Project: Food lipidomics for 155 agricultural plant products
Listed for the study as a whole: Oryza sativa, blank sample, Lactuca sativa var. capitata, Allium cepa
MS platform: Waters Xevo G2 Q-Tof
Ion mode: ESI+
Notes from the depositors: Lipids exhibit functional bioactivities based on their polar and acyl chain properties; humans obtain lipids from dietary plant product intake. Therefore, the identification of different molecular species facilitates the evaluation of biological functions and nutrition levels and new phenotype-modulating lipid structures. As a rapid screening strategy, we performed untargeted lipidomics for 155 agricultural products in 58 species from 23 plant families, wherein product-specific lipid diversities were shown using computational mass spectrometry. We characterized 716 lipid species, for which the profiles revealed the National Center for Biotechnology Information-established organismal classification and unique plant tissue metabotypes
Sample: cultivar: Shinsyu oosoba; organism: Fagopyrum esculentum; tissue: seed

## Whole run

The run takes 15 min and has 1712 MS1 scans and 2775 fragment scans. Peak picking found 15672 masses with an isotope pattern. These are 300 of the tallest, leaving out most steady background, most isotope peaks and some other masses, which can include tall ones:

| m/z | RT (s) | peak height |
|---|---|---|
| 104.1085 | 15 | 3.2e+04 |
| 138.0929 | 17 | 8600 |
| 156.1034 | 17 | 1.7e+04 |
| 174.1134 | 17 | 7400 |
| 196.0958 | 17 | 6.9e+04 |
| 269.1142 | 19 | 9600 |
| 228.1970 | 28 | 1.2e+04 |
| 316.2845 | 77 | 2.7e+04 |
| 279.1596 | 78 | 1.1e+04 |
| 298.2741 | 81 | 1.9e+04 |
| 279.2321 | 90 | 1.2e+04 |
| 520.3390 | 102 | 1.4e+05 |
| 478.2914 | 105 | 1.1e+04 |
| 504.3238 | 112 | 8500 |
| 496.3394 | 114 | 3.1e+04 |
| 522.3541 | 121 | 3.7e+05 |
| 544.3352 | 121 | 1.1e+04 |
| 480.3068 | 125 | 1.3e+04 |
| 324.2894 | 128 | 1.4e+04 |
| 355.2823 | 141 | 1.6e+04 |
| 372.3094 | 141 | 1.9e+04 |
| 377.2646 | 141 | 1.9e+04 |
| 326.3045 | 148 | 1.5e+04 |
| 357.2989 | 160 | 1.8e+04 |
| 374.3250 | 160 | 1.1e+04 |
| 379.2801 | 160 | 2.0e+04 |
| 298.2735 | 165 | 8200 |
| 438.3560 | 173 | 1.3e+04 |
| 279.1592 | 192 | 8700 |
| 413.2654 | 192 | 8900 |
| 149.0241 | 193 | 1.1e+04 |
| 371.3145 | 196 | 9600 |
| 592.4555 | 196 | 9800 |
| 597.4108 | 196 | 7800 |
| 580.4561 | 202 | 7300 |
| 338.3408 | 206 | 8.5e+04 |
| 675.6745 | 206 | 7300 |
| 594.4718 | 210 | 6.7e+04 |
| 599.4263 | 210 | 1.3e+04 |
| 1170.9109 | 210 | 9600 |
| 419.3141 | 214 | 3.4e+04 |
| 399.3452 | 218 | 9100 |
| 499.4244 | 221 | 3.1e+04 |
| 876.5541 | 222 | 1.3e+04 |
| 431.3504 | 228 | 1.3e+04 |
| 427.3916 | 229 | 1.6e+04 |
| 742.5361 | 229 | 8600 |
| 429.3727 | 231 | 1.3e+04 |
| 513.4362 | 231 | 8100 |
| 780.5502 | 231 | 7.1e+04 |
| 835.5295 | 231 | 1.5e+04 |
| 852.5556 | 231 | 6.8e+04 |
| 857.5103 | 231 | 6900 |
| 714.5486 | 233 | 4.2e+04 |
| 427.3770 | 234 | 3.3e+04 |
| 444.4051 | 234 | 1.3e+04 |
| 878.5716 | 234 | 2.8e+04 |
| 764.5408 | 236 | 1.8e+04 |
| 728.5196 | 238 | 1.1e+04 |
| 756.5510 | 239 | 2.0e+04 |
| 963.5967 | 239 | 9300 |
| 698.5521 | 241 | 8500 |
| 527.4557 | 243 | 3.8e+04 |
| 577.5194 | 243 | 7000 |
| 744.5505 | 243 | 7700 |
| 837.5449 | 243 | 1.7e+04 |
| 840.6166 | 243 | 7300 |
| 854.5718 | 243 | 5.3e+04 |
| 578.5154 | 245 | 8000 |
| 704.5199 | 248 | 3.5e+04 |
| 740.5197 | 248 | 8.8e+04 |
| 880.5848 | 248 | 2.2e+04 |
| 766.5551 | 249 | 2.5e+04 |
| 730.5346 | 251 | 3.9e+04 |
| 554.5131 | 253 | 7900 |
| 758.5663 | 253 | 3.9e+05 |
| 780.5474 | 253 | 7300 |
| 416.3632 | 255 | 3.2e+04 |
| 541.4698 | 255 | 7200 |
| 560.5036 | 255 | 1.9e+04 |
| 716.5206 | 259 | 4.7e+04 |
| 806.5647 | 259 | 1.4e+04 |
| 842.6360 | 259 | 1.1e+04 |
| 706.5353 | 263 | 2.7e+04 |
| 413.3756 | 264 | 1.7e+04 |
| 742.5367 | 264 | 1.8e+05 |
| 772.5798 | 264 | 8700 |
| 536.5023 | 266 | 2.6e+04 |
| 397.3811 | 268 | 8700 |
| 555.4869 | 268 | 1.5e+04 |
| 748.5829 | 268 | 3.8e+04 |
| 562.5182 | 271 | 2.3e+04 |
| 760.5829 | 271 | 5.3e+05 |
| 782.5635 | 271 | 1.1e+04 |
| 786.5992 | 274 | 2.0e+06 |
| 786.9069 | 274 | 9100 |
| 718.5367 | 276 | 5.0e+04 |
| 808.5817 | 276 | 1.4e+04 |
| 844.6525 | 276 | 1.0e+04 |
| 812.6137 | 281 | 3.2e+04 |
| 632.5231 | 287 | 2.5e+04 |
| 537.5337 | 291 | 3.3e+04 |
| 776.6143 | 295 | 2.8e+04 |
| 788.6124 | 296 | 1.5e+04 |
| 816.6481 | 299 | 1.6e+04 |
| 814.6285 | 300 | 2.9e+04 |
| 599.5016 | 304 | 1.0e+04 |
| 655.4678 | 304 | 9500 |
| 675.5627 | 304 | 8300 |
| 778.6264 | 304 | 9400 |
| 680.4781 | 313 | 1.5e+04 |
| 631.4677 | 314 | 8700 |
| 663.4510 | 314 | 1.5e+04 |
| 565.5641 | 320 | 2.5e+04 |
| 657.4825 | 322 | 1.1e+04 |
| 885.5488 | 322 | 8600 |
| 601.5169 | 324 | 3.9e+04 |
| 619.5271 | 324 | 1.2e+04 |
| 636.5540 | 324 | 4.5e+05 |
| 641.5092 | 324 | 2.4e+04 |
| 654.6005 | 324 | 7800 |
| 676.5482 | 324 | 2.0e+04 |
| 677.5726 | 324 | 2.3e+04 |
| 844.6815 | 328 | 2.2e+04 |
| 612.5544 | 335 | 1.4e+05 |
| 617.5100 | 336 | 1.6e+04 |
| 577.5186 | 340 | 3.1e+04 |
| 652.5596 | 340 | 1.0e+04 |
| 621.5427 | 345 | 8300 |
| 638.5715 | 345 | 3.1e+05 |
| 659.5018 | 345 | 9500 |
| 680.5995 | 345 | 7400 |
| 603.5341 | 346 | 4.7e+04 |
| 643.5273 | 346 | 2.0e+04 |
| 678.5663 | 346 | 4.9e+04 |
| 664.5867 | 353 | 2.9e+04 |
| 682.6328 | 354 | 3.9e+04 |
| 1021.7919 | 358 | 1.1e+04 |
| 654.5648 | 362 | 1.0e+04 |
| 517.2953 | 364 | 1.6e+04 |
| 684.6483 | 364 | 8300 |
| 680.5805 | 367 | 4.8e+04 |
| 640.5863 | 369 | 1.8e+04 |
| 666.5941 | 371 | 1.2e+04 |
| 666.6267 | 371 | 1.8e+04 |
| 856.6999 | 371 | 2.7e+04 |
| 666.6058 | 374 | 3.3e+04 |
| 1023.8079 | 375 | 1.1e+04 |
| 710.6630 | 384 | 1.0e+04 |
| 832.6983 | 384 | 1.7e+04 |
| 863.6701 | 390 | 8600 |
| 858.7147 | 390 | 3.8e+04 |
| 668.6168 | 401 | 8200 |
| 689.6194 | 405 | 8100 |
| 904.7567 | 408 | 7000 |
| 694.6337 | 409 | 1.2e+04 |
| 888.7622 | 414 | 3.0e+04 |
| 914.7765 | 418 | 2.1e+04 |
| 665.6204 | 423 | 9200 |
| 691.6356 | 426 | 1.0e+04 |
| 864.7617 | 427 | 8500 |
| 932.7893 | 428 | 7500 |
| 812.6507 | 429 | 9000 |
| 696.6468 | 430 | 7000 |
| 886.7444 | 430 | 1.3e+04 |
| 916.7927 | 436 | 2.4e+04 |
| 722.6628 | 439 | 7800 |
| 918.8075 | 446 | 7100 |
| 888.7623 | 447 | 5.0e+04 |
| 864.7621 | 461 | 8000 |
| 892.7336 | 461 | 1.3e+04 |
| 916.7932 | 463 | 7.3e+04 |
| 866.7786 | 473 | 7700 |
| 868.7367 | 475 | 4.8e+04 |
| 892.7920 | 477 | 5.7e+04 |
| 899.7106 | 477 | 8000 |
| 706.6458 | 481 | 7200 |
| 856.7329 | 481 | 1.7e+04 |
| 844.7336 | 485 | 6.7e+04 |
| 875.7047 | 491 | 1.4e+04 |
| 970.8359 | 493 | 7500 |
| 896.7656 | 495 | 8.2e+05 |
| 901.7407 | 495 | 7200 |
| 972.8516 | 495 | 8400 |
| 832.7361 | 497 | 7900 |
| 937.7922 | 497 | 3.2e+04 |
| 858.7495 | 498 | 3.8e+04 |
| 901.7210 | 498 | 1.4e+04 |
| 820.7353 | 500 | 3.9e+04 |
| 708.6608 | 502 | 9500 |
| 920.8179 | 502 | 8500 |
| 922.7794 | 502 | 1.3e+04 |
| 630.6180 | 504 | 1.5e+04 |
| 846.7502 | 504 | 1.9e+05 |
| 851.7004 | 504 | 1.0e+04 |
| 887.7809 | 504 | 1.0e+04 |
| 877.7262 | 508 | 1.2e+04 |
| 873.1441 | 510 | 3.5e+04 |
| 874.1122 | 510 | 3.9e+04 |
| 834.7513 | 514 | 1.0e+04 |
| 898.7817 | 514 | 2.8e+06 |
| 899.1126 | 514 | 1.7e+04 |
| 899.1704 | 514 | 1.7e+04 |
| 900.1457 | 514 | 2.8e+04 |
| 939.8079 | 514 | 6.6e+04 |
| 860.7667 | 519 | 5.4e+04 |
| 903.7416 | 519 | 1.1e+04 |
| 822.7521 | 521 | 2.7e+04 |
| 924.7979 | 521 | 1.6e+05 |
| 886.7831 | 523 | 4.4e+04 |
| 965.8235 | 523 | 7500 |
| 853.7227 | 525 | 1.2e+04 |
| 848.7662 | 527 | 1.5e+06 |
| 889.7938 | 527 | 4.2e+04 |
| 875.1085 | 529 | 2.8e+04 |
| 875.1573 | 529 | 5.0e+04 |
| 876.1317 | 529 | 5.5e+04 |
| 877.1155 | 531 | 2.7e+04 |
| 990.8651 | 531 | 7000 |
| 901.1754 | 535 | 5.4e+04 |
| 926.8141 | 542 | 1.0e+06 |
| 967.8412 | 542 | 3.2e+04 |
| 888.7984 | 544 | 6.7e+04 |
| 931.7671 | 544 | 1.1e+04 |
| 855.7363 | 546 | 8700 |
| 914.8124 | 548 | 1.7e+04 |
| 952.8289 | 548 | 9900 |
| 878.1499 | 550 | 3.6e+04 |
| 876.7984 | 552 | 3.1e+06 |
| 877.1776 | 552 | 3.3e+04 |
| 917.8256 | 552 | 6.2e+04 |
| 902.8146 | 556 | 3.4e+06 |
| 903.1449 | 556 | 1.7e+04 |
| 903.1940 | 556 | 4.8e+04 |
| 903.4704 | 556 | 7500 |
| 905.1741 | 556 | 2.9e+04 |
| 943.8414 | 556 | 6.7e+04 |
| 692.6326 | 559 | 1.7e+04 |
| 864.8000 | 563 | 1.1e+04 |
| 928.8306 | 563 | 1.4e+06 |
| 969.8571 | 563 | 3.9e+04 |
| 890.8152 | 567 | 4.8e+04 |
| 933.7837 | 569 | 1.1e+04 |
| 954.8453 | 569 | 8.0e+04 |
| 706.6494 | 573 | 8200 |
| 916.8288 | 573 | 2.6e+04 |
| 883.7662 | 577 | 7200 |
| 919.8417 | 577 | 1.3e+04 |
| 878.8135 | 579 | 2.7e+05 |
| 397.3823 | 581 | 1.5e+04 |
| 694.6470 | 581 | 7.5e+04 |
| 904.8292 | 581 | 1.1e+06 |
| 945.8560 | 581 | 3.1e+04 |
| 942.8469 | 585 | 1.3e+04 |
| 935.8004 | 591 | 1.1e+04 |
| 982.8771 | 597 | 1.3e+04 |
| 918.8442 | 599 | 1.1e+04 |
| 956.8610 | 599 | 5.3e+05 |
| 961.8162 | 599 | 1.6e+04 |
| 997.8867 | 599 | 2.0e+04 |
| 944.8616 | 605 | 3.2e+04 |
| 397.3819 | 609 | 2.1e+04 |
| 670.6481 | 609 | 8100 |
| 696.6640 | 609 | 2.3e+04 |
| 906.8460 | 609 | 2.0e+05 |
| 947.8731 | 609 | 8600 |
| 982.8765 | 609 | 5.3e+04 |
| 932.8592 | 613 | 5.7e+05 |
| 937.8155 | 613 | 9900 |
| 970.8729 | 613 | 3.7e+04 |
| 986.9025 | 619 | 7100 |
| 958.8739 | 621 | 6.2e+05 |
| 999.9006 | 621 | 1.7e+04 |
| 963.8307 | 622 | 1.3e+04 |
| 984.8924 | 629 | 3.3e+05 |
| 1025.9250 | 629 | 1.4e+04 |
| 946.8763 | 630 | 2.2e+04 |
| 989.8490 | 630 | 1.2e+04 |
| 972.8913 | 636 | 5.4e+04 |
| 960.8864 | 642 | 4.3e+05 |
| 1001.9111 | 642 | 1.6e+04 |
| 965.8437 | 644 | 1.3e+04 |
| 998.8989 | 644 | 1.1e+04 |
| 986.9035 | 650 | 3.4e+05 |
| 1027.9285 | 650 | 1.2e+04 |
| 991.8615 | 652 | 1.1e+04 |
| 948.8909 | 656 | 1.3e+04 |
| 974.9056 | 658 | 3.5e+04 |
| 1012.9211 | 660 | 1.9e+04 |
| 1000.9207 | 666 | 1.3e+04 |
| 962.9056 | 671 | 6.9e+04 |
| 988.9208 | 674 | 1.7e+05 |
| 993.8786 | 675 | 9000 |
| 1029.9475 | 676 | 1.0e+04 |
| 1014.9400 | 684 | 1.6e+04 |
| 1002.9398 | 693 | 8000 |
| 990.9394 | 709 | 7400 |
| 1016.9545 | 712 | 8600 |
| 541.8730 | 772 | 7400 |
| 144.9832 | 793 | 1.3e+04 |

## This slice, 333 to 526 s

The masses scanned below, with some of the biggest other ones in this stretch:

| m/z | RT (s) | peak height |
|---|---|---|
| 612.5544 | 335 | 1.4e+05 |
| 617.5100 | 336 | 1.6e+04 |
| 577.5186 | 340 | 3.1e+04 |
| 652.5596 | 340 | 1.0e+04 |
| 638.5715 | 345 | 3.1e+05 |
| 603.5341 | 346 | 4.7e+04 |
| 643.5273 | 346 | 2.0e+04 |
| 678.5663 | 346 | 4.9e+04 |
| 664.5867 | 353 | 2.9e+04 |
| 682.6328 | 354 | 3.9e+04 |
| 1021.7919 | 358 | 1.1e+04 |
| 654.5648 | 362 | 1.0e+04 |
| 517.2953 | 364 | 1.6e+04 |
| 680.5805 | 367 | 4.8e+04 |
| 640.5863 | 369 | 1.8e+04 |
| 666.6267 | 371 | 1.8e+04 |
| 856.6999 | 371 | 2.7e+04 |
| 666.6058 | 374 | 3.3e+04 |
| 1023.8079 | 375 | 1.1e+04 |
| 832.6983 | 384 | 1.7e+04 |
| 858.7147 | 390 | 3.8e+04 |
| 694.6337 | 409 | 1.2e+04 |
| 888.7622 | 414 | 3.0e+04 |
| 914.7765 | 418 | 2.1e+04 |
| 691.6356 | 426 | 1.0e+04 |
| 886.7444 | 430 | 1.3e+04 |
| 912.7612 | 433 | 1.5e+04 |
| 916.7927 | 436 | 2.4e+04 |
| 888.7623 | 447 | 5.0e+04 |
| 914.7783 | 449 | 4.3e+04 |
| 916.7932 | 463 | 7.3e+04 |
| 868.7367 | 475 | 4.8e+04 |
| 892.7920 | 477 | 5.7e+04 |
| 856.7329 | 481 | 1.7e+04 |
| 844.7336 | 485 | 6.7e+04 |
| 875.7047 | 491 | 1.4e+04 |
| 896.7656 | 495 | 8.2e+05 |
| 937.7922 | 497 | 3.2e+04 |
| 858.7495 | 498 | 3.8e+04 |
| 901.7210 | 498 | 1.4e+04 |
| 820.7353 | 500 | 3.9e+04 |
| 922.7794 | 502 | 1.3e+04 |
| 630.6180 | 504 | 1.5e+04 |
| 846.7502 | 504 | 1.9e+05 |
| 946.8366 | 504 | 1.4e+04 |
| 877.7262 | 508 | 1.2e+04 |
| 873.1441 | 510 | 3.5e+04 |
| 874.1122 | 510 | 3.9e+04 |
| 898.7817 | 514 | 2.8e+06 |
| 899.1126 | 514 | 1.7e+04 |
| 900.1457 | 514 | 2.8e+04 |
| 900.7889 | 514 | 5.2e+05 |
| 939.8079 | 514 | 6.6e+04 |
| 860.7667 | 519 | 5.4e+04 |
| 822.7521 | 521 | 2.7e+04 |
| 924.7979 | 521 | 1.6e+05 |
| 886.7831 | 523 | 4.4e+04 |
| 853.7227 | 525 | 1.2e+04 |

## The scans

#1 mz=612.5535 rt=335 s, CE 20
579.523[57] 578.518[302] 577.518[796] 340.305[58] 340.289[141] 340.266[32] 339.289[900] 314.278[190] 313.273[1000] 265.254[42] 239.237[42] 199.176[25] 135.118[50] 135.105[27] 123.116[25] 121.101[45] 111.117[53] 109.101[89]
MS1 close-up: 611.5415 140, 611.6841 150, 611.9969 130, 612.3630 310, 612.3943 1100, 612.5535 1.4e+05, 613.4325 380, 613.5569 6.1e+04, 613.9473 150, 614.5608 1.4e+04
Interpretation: Composition C37H74NO5+; not identified further. Confidence 1.00. Likely class: Glycerolipids.

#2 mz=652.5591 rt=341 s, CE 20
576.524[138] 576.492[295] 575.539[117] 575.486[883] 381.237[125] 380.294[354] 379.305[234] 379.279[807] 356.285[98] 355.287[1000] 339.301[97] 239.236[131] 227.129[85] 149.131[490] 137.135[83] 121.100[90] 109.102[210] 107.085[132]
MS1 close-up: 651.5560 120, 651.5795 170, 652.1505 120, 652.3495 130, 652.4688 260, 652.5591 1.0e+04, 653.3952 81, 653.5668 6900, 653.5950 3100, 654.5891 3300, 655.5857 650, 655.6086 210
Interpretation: By mass alone: 109.102 C8H13+, 107.085 C8H11+. No formula scored well. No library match.

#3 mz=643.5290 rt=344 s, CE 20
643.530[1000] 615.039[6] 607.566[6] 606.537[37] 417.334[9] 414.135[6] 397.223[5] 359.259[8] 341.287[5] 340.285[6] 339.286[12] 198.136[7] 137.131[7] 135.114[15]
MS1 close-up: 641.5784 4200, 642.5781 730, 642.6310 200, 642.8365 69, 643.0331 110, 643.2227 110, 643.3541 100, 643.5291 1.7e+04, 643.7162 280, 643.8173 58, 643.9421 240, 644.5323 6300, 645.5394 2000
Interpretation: Composition C39H72NaO5+; not identified further. Another ion of the same compound would help confirm this.

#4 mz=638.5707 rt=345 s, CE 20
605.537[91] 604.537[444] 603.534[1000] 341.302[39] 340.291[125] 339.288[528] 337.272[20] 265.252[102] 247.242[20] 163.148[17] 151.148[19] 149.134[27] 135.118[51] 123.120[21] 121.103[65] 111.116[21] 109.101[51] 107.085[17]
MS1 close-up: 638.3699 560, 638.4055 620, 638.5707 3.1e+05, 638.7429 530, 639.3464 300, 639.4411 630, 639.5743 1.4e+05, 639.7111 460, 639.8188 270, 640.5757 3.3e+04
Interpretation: Comes out with scan 3, and together they fit one molecule, C39H72O5, as [M+Na]+ there and [M+NH4]+ here. Assigned ions: 603.534 C39H71O4+, 339.288 C21H39O3+. Fragments are those of a diacylglycerol. Mass fits DG 18:1_18:1, C39H72O5, as [M+NH4]+. Double-bond positions are not determined.

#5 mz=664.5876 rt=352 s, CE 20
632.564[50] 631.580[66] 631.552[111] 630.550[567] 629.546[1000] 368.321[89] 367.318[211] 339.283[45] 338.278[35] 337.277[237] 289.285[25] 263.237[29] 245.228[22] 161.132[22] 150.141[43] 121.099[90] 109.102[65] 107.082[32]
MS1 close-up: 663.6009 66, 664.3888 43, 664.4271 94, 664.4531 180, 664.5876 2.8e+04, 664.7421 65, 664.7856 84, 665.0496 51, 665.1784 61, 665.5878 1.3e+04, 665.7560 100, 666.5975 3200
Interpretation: Composition C41H78NO5+; not identified further. Confidence 0.95. Likely class: Glycerolipids. This scan alone may not settle the call.

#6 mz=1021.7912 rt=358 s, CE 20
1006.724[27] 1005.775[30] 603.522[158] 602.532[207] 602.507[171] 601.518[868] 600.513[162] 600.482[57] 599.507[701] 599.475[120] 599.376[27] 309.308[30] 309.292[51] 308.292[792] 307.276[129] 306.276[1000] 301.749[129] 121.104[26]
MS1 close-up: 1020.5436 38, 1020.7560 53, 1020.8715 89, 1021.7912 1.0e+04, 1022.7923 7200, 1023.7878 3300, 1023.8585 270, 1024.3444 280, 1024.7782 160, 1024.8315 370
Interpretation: Assigned product ions: 602.532 C35H72NO6+, 309.292 C19H37N2O+. Likely formula C59H106NO9P ([M+NH4]+, ion C59H110N2O9P+). Confidence 0.70.
Possible structures for C59H106NO9P [M+NH4]+ (probability): CCCCCC=CCC=CCCCCCCCC(=O)NCCOP(=O)(O)OCC(COC(=O)CCCCCCCC=CCCCCCCCC)OC(=O)CCCCCCCC=CCC=CCCCCC (0.18); other (0.82)

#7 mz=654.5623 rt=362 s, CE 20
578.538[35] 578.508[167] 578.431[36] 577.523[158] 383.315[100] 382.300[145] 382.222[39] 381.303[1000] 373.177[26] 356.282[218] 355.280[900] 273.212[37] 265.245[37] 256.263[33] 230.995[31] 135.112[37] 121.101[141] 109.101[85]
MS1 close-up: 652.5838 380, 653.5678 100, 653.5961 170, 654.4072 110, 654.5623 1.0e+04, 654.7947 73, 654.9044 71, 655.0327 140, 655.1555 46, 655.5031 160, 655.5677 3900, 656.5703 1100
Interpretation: Best ion formula, uncertain: C39H76NO6+. This scan alone may not settle the call.

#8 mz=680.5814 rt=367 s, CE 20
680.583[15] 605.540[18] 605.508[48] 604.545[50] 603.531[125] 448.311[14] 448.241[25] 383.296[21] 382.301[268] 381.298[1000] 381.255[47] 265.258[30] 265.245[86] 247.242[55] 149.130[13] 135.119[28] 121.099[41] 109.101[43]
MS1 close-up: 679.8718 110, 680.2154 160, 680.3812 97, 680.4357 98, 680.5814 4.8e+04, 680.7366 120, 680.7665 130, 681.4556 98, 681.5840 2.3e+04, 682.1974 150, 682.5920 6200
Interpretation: Best ion formula, uncertain: C41H78NO6+.

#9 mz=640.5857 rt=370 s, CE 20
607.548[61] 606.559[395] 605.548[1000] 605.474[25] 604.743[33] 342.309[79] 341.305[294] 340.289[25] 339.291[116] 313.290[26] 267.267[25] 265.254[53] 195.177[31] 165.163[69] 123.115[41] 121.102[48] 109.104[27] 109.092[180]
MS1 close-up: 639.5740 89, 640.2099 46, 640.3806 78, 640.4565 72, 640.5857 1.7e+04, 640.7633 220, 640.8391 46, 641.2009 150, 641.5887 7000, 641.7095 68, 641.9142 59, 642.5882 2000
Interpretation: The fragments point to diacylglycerol: DG 18:0_18:1, C39H74O5, [M+NH4]+. Chain lengths come from the fragments; sn-positions and double-bond positions are open.

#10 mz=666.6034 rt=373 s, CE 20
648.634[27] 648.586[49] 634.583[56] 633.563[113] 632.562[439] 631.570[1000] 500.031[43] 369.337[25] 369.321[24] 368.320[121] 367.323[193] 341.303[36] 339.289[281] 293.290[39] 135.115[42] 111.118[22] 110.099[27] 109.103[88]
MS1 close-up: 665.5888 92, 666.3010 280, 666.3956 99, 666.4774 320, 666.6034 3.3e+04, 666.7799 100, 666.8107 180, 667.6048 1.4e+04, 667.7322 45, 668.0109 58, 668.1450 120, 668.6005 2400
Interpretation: Peaks explained: 632.562 C40H74NO4+, 631.570 C41H75O4+, 367.323 C23H43O3+, 339.289 C21H39O3+. Composition C41H80NO5+; not identified further. Confidence 0.97. Likely class: Glycerolipids.

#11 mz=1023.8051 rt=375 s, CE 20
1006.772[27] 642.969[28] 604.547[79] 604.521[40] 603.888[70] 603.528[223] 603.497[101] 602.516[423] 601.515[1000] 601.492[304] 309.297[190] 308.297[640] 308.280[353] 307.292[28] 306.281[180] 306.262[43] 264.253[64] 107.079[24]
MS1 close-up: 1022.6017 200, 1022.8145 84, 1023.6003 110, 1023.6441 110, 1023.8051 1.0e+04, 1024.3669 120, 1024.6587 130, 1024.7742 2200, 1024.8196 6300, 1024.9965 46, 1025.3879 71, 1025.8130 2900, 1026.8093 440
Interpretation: Fragment formulas: 601.515 C34H69N2O6+, 306.281 C20H36NO+. [M+NH4]+ of C59H108NO9P; a weak lead is CCCCC=CCCCCCCCC(=O)OC(COC(=O)CCCCCCCCCCCC=CCC=CCCCCC)COP(=O)(O)OCCNC(=O)CCCCCCCC=CCCCCCCCC or something close to it. Confidence 0.51.

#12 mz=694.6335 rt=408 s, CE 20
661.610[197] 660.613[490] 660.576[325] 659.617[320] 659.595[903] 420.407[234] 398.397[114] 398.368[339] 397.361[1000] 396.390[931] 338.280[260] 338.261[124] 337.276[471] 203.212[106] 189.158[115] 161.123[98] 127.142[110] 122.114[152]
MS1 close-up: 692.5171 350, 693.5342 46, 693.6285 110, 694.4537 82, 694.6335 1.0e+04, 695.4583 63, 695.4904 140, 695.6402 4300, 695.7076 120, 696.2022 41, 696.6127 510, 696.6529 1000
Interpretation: Best ion formula, uncertain: C43H84NO5+. Some main peaks are unassigned, so the spectrum may be mixed.

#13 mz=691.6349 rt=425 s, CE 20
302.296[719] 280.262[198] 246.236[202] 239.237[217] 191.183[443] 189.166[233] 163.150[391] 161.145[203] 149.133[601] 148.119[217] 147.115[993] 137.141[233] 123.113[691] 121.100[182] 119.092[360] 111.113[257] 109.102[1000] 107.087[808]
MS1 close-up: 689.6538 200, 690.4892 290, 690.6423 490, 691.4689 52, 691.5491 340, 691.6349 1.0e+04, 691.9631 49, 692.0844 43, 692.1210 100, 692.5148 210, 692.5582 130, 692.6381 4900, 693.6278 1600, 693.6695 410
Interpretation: By mass alone: 149.133 C11H17+, 109.102 C8H13+. No formula scored well. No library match.

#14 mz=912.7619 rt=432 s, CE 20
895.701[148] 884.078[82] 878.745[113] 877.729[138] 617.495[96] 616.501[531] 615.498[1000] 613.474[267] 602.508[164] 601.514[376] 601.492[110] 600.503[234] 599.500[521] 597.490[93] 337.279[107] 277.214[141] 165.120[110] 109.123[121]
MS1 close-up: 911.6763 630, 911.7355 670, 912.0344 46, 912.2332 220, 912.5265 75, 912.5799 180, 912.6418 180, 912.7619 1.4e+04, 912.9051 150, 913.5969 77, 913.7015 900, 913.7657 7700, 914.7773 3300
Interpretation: Composition C55H103NNaO7+; not identified further. Another ion of the same compound would help confirm this. Confidence 0.96.

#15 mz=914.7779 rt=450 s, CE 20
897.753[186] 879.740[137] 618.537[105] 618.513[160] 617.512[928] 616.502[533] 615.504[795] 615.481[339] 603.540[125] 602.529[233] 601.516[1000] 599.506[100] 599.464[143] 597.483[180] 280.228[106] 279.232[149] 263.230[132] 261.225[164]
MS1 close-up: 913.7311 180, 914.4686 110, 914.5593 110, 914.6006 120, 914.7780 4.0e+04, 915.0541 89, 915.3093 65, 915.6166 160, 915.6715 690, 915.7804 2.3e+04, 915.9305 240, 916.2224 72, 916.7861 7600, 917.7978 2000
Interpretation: Assigned product ions: 897.753 C57H101O7+, 879.740 C57H99O6+, 617.512 C39H69O5+, 601.516 C39H69O4+, 599.464 C38H63O5+, 279.232 C18H31O2+. Composition C57H104NO7+; not identified further. Confidence 1.00.

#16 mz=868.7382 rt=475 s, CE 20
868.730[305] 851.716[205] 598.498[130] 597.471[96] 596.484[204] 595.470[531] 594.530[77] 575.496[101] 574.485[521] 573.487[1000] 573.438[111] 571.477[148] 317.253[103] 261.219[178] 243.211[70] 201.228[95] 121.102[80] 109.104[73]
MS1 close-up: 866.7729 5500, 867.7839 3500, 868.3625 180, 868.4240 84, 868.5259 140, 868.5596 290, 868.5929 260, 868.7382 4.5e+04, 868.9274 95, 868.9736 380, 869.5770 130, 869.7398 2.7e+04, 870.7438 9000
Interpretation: Composition C55H98NO6+; not identified further. Confidence 1.00. Likely class: Glycerolipids.

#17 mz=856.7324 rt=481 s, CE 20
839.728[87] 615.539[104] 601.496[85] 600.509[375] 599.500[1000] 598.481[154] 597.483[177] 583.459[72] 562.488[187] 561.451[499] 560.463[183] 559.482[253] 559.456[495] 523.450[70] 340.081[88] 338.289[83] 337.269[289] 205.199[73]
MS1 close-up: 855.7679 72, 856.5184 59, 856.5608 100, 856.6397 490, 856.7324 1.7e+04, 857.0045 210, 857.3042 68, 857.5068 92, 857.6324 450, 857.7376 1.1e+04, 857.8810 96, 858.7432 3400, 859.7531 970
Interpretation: Best ion formula, uncertain: C54H98NO6+. Confidence 0.84. Likely class: Glycerolipids.

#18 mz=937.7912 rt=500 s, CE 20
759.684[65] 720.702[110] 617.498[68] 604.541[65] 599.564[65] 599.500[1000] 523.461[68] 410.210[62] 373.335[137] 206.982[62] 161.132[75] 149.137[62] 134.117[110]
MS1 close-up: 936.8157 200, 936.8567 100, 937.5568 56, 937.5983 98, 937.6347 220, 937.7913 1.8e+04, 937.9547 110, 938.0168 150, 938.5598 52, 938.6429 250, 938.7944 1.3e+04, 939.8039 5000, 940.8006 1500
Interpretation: Composition C59H105N2O6+; not identified further. Another ion of the same compound would help confirm this. Confidence 0.96.

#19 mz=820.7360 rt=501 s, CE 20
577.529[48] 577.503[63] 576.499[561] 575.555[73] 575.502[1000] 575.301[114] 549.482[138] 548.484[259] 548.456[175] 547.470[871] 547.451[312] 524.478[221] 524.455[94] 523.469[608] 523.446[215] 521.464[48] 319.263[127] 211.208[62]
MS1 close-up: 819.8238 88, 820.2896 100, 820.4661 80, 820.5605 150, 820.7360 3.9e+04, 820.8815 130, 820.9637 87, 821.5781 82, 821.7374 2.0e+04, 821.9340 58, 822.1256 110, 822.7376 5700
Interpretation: Composition C51H98NO6+; not identified further. Confidence 1.00. Likely class: Glycerolipids.

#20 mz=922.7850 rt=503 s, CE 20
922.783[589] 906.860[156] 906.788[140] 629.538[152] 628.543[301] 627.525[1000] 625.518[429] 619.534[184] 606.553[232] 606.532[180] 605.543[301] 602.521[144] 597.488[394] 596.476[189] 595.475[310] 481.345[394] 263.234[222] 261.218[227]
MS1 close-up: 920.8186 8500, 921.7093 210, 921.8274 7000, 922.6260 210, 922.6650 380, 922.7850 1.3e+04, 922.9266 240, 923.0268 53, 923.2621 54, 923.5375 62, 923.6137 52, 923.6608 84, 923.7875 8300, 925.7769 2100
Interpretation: Assigned ions: 625.518 C41H69O4+, 481.345 C35H45O+. Composition C59H104NO6+; not identified further. Confidence 0.92. Likely class: Glycerolipids.

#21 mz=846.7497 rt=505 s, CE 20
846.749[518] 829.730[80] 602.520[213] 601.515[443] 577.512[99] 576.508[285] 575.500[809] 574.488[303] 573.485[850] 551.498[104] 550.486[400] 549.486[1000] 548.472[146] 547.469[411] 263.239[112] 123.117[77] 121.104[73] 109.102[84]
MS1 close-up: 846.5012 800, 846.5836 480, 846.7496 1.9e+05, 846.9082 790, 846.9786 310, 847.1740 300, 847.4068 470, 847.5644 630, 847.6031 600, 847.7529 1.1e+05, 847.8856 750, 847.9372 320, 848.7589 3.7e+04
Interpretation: Composition C53H100NO6+; not identified further. Confidence 1.00. Likely class: Glycerolipids.

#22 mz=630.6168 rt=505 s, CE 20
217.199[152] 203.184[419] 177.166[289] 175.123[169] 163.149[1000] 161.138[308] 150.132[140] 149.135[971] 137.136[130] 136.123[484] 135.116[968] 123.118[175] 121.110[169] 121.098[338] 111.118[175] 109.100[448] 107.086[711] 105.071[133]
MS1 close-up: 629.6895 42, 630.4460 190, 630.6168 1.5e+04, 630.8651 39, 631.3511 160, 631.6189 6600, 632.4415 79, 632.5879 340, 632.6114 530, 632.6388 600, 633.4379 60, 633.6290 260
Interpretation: Best ion formula, uncertain: C42H80NO2+.

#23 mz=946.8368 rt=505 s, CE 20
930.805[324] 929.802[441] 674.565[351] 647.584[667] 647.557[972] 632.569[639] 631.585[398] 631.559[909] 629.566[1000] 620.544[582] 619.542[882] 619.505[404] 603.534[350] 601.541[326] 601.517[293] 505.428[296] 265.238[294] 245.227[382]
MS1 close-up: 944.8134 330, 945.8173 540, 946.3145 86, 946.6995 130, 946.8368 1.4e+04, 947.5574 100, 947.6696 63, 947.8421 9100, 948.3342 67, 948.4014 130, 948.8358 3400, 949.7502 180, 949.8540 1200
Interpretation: Best ion formula, uncertain: C59H112NO7+. Confidence 0.59.

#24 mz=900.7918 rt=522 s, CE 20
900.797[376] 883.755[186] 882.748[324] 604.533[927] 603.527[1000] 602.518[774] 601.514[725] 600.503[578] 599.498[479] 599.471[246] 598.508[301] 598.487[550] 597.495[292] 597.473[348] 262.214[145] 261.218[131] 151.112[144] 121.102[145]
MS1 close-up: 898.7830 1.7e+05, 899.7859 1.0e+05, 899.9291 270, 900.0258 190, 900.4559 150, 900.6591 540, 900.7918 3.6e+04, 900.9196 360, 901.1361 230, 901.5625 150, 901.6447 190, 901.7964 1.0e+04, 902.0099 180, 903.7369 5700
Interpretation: Composition C57H104NO6+; not identified further. The selected precursor is its M+2 isotope peak.

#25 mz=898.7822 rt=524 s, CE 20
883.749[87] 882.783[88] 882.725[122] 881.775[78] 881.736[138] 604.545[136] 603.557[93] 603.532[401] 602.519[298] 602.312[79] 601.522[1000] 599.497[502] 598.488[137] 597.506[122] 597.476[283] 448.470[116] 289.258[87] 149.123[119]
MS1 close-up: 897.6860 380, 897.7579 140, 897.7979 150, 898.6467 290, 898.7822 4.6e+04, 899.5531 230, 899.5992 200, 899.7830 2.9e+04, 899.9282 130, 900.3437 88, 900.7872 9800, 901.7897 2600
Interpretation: Composition C57H104NO6+; not identified further. Confidence 0.97. Likely class: Glycerolipids. This scan alone may not settle the call.

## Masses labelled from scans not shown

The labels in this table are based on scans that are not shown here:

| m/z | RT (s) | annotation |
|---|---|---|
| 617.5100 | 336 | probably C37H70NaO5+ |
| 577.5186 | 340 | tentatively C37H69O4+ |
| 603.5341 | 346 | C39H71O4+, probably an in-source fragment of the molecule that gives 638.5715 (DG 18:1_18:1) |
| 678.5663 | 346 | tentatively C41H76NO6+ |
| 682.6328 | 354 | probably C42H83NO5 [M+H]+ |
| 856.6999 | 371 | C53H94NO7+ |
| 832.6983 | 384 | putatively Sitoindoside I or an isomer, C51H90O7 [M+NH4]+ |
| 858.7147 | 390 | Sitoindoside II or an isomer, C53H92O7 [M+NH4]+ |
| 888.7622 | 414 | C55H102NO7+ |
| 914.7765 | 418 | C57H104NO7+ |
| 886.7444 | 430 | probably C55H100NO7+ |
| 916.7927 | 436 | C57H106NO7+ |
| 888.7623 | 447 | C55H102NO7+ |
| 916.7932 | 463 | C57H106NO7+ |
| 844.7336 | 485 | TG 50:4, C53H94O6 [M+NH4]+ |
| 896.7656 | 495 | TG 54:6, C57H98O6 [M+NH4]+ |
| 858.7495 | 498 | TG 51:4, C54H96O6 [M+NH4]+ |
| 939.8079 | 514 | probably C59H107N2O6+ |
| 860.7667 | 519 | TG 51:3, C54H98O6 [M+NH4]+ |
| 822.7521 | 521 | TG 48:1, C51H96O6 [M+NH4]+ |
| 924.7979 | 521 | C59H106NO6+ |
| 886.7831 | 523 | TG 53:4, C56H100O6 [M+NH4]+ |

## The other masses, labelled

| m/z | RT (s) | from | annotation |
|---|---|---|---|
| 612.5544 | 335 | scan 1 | C37H74NO5+ |
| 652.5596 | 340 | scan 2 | no label |
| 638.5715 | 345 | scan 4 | DG 18:1_18:1, C39H72O5 [M+NH4]+ |
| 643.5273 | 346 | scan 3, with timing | probably [M+Na]+ of the molecule that gives 638.5715 (DG 18:1_18:1) |
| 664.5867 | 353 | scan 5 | probably C41H78NO5+ |
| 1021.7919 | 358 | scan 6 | probably C59H106NO9P [M+NH4]+ |
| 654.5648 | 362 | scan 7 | tentatively C39H76NO6+ |
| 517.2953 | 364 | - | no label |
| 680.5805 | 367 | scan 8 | tentatively C41H78NO6+ |
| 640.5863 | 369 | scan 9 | DG 18:0_18:1, C39H74O5 [M+NH4]+ |
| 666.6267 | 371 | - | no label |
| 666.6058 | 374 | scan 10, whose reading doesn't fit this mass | no label |
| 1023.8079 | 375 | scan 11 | tentatively CCCCC=CCCCCCCCC(=O)OC(COC(=O)CCCCCCCCCCCC=CCC=CCCCCC)COP(=O)(O)OCCNC(=O)CCCCCCCC=CCCCCCCCC or an isomer, C59H108NO9P [M+NH4]+ |
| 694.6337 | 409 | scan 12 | tentatively C43H84NO5+ (the spectrum may be mixed) |
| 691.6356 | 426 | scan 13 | no label |
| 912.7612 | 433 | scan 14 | probably C55H103NNaO7+ |
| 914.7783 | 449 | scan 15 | C57H104NO7+ |
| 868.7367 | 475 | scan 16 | C55H98NO6+ |
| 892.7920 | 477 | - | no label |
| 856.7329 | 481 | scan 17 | tentatively C54H98NO6+ |
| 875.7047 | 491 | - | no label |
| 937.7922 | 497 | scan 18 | probably C59H105N2O6+ |
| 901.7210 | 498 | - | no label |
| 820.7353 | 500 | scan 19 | C51H98NO6+ |
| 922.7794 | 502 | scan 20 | C59H104NO6+ |
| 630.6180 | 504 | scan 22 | tentatively C42H80NO2+ |
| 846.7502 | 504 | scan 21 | C53H100NO6+ |
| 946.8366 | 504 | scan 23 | tentatively C59H112NO7+ |
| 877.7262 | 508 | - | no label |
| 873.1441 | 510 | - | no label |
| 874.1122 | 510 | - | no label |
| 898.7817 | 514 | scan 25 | probably C57H104NO6+ |
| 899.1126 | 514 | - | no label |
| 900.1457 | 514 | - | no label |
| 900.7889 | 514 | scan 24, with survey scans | probably an isotope peak of 898.7817 |
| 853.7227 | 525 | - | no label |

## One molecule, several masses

- At 345 s, 3 masses probably come from one molecule, DG 18:1_18:1 (C39H72O5): 638.5715 [M+NH4]+, 643.5273 [M+Na]+ and 603.5341 fragment.